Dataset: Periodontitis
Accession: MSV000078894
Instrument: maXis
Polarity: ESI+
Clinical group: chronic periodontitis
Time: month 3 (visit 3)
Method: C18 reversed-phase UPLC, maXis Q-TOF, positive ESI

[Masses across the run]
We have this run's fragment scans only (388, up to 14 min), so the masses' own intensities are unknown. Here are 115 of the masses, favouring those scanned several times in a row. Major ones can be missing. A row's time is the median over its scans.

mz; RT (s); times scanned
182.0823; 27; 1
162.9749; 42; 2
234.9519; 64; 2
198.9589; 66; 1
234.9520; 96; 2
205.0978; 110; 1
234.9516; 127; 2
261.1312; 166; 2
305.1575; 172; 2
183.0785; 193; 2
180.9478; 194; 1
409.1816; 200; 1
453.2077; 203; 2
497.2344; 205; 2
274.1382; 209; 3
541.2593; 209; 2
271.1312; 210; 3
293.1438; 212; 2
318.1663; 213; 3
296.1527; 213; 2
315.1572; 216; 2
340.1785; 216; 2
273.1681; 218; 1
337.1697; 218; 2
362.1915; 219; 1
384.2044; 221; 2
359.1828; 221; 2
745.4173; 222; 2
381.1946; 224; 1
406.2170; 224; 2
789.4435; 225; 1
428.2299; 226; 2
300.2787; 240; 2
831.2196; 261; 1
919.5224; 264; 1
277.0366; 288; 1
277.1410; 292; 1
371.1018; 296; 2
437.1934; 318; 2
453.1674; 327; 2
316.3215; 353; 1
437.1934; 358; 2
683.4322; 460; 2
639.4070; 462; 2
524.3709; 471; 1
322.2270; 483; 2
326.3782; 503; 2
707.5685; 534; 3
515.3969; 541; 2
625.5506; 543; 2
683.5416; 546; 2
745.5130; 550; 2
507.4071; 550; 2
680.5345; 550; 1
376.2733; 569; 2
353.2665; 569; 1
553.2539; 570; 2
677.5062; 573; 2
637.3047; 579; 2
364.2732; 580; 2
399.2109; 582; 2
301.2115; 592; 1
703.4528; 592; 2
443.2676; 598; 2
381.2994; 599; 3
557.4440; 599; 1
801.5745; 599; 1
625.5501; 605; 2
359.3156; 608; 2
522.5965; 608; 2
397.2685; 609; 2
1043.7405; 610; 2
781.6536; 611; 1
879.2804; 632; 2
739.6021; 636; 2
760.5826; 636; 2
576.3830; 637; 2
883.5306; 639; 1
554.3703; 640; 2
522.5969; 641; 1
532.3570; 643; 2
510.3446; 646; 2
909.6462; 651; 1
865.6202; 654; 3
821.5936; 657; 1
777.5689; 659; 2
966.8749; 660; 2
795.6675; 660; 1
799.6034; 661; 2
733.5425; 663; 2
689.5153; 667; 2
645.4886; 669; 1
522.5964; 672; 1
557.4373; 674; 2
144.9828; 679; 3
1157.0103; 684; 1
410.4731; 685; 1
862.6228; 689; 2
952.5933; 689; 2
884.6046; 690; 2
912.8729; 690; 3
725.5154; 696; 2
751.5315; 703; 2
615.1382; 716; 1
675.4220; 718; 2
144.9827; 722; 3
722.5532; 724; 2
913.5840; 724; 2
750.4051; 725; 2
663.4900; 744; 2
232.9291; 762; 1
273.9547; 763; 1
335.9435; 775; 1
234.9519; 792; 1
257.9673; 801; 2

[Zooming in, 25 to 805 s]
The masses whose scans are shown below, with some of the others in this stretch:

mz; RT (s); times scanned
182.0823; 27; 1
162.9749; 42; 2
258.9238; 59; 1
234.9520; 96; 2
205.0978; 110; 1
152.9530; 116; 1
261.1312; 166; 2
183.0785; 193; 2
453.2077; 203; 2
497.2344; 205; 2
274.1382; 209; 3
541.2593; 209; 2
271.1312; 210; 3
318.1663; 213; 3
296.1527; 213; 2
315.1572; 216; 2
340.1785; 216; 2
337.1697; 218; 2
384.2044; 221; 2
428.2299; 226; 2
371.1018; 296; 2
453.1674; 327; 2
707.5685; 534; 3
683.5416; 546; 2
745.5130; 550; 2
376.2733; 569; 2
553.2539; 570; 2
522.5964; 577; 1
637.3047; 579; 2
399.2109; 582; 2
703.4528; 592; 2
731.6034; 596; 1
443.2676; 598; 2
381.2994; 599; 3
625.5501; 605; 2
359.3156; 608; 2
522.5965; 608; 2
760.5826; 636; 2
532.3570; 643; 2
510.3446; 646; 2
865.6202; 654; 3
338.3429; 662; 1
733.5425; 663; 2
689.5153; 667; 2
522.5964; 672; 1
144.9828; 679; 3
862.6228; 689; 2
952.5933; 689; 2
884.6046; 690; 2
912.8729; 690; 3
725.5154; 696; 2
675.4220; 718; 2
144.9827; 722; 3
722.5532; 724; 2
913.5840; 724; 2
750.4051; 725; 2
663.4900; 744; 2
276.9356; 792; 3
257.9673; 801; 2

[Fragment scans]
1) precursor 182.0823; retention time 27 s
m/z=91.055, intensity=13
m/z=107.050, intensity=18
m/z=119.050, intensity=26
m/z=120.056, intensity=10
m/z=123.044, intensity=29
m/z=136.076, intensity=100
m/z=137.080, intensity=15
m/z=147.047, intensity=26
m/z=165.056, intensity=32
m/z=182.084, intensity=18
Tyrosine, C9H11NO3, [M+H]+, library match (level 2). SMILES Oc1ccc(CC(N)C(=O)O)cc1.
Annotated peaks:
- 165.056 = C9H9O3+
- 136.076 = C8H10NO+
- 123.044 = C7H7O2+
- 119.050 = C8H7O+
- 107.050 = C7H7O+
- 91.055 = C7H7+

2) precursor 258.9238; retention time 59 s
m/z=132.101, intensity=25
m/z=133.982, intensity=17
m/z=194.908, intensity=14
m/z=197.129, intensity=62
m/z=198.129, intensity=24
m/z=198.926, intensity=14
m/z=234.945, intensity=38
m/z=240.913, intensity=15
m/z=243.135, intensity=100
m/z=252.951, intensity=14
Neutral losses: H2O to 240.913, CH2O2 + H2O to 194.908. No confident formula. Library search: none.

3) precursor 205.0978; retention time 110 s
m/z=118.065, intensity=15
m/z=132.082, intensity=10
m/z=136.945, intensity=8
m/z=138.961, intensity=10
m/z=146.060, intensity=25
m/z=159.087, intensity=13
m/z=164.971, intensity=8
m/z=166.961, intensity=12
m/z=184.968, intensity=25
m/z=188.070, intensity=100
Likely formula C11H12N2O2 ([M+H]+, ion C11H13N2O2+).
Annotated peaks:
- 188.070 = C11H10NO2+
- 146.060 = C9H8NO+
- 132.082 = C9H10N+
- 118.065 = C8H8N+
Possible structures for C11H12N2O2 [M+H]+ (probability):
- Tryptophan, NC(Cc1c[nH]c2ccccc12)C(=O)O 26%
- none of these 74%

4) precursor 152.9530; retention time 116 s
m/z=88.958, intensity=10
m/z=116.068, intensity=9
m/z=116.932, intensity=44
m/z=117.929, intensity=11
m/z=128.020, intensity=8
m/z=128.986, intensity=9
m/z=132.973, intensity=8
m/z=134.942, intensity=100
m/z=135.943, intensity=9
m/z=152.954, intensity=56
Likely inorganic or metal-containing ion.

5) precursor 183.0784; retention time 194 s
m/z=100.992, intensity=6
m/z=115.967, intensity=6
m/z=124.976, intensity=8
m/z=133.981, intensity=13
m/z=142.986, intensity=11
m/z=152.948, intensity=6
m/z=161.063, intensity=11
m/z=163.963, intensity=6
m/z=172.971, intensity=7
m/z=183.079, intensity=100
Tentative composition C6H16O4P+. The call may need more than this one scan.

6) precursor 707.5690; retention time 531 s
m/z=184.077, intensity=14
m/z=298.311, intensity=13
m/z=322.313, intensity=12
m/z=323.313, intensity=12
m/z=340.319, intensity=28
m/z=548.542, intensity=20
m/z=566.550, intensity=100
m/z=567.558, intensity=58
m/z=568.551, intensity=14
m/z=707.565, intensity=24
The ion is C38H80N2O7P+. Class: Organic phosphoric acids and derivatives.
Annotated peaks:
- 707.565 = precursor
- 566.550 = C36H72NO3+
- 548.542 = C36H70NO2+
- 340.319 = C21H42NO2+
- 322.313 = C21H40NO+
- 298.311 = C19H40NO+
- 184.077 = C12H10NO+

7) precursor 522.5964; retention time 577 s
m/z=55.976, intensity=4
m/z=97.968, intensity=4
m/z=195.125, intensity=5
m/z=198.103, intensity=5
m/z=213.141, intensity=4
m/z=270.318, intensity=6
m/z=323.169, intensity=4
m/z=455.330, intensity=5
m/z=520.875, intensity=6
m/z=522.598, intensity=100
Tentative composition C36H76N+. This scan alone may not settle the call.

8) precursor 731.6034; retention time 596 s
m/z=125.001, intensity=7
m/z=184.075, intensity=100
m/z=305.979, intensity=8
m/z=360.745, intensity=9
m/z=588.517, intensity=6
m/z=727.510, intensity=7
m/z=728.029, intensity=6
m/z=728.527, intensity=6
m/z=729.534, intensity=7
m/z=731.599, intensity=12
sphingomyelin; SM 36:1;O2; C41H83N2O6P; [M+H]+.
Annotated peaks:
- 731.599 = precursor
- 125.001 = C2H6O4P+

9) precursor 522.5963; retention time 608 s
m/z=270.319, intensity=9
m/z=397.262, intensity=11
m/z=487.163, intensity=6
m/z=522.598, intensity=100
Tentative composition C36H76N+.

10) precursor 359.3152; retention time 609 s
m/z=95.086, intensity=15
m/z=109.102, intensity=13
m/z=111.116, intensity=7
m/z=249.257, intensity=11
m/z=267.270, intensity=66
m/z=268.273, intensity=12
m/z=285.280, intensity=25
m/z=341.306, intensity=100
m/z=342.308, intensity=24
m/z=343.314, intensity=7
Probably MG 18:0, C21H42O4, as [M+H]+.
Annotated peaks:
- 341.306 = C21H41O3+
- 285.280 = C18H37O2+
- 267.270 = C18H35O+
- 249.257 = C18H33+
- 111.116 = C8H15+
- 109.102 = C8H13+
- 95.086 = C7H11+

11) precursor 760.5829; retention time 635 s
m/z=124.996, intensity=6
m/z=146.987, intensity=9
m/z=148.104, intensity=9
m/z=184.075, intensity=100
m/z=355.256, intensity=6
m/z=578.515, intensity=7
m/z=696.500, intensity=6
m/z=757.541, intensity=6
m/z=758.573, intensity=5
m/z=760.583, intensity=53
Likely formula C42H82NO8P ([M+H]+, ion C42H83NO8P+).
Annotated peaks:
- 760.583 = precursor
- 578.515 = C36H68NO4+

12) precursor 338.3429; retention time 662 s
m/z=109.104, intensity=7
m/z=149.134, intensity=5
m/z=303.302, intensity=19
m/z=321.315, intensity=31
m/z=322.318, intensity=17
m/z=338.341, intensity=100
The ion is C22H44NO+.
Annotated peaks:
- 338.341 = precursor
- 321.315 = C22H41O+
- 303.302 = C22H39+
- 149.134 = C11H17+

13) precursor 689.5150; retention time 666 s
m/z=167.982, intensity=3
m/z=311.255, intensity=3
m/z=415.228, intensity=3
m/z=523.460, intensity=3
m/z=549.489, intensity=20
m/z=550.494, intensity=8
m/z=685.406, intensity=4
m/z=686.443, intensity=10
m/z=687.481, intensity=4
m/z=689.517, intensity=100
[M+H]+ of C38H73O8P; probably CCCCCCC=CCCCCCCCC(=O)OC(COC(=O)CCCCCCCCCCCCCCC)COP(=O)(O)OCCC or a near isomer. Class: Glycerophospholipids.
Annotated peaks:
- 689.517 = precursor
- 549.489 = C35H65O4+

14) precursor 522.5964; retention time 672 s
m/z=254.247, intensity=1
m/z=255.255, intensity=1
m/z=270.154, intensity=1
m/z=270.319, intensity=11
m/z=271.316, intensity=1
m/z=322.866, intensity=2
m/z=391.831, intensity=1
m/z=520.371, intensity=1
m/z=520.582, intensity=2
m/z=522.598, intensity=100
The ion is C36H76N+.
Annotated peaks:
- 522.598 = precursor
- 270.319 = C18H40N+

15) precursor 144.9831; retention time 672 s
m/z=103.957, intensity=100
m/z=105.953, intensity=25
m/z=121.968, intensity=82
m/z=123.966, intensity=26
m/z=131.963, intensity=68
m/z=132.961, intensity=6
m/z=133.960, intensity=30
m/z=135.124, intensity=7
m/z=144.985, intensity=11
Likely inorganic or metal-containing ion.

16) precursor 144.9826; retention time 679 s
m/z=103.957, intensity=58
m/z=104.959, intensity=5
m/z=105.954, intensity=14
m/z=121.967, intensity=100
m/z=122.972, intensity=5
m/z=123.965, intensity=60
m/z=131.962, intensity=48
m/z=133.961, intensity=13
Likely inorganic or metal-containing ion.

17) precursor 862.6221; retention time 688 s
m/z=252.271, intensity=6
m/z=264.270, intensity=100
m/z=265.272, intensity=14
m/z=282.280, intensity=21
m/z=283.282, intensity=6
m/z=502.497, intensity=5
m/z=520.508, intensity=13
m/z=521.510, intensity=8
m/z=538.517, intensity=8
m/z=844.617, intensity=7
C46H87NO13, seen as [M+H]+: Hex2Cer 18:1;O2/16:0. Double-bond positions are not determined.
Annotated peaks:
- 844.617 = C46H86NO12+
- 538.517 = C34H68NO3+
- 520.508 = C34H66NO2+
- 502.497 = C34H64NO+
- 282.280 = C18H36NO+
- 264.270 = C18H34N+
- 252.271 = C17H34N+

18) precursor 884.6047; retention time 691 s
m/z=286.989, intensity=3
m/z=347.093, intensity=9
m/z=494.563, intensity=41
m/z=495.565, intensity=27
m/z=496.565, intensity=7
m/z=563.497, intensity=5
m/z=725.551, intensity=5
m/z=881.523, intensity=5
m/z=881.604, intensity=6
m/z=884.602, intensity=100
Appears at about the same time as scan 17, and the two masses fit one molecule, C46H87NO13, as [M+H]+ there and [M+Na]+ here. That would make the ion C46H87NNaO13+.

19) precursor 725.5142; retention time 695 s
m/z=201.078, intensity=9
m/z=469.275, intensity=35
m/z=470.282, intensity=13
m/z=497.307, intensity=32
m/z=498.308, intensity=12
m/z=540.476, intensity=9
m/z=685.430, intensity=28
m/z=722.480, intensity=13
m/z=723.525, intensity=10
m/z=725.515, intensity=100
Tentative composition C41H74O8P+. This ion alone may not settle the call.
Annotated peaks:
- 725.515 = precursor
- 201.078 = C9H13O5+

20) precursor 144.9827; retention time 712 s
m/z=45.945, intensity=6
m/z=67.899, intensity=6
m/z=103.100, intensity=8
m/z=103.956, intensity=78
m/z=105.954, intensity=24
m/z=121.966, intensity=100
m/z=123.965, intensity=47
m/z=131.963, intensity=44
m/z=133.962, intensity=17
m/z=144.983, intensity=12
Likely inorganic or metal-containing ion.

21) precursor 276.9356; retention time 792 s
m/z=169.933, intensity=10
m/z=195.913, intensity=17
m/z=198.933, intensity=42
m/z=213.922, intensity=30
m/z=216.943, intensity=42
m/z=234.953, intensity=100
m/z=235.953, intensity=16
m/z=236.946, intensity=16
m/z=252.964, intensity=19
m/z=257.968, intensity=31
Likely inorganic or metal-containing ion.

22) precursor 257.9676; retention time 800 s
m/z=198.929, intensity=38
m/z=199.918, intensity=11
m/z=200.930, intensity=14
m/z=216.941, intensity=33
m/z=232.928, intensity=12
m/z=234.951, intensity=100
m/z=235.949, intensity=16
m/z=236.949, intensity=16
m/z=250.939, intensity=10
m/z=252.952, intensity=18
Likely inorganic or metal-containing ion. This scan alone may not settle the call.

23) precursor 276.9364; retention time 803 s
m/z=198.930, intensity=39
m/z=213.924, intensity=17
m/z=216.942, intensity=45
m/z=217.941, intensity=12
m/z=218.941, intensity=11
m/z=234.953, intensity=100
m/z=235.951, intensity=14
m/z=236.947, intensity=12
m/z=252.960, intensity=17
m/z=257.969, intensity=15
Likely inorganic or metal-containing ion.

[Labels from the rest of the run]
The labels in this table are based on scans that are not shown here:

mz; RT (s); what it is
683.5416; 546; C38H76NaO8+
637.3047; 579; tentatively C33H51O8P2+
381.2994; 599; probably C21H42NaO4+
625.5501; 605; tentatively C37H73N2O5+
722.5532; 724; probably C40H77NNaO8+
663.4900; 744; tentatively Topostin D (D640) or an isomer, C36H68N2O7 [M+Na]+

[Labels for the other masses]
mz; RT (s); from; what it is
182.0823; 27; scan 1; putatively Tyrosine, C9H11NO3 [M+H]+
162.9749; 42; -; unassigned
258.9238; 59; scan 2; unassigned
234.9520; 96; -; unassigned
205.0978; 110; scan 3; probably C11H12N2O2 [M+H]+
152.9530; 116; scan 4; probably an inorganic or metal-containing ion
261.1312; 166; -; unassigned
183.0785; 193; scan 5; tentatively C6H16O4P+, in a PEG-type series, so probably a contaminant
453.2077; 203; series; likely a PEG-type polymer or detergent, in a series 44.026 Da apart in neutral mass
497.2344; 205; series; likely a PEG-type polymer or detergent, in a series 44.026 Da apart in neutral mass
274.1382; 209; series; likely a PEG-type polymer or detergent, in a series 44.026 Da apart in neutral mass
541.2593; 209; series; likely a PEG-type polymer or detergent, in a series 44.026 Da apart in neutral mass
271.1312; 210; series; likely a PEG-type polymer or detergent, in a series 44.026 Da apart in neutral mass
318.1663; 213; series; likely a PEG-type polymer or detergent, in a series 44.026 Da apart in neutral mass
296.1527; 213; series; likely a PEG-type polymer or detergent, in a series 44.026 Da apart in neutral mass
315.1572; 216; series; likely a PEG-type polymer or detergent, in a series 44.026 Da apart in neutral mass
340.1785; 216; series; likely a PEG-type polymer or detergent, in a series 44.026 Da apart in neutral mass
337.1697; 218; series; likely a PEG-type polymer or detergent, in a series 44.026 Da apart in neutral mass
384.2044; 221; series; likely a PEG-type polymer or detergent, in a series 44.026 Da apart in neutral mass
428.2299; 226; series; likely a PEG-type polymer or detergent, in a series 44.026 Da apart in neutral mass
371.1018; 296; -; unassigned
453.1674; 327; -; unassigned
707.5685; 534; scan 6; C38H80N2O7P+
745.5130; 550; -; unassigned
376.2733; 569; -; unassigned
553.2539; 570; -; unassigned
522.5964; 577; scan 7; tentatively C36H76N+
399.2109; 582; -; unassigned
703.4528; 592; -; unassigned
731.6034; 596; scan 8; SM 36:1;O2, C41H83N2O6P [M+H]+
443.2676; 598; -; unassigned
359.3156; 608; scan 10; likely MG 18:0, C21H42O4 [M+H]+
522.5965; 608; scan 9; tentatively C36H76N+
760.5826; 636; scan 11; probably C42H82NO8P [M+H]+
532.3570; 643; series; likely a PEG-type polymer or detergent, in a series 44.026 Da apart in neutral mass
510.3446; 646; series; likely a PEG-type polymer or detergent, in a series 44.026 Da apart in neutral mass
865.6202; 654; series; likely a PEG-type polymer or detergent, in a series 44.026 Da apart in neutral mass
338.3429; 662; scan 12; C22H44NO+
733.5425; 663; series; likely a PEG-type polymer or detergent, in a series 44.026 Da apart in neutral mass
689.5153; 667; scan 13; likely CCCCCCC=CCCCCCCCC(=O)OC(COC(=O)CCCCCCCCCCCCCCC)COP(=O)(O)OCCC or an isomer, C38H73O8P [M+H]+, though it lies in a PEG-type series
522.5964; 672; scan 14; C36H76N+
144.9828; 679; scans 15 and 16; probably an inorganic or metal-containing ion
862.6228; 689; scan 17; putatively Hex2Cer 18:1;O2/16:0, C46H87NO13 [M+H]+
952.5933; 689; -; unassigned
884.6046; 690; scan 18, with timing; probably [M+Na]+ of the molecule that gives 862.6228 (putatively Hex2Cer 18:1;O2/16:0)
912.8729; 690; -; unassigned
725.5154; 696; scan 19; tentatively C41H74O8P+
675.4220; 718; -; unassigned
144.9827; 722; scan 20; probably an inorganic or metal-containing ion
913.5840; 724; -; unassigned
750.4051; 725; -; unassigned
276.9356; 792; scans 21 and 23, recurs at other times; probably an inorganic or metal-containing ion (perhaps background, or a peak's tail)
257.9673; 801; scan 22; probably an inorganic or metal-containing ion

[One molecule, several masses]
- At 689 s, 2 masses probably come from one molecule, putatively Hex2Cer 18:1;O2/16:0 (C46H87NO13): 862.6228 [M+H]+ and 884.6046 [M+Na]+.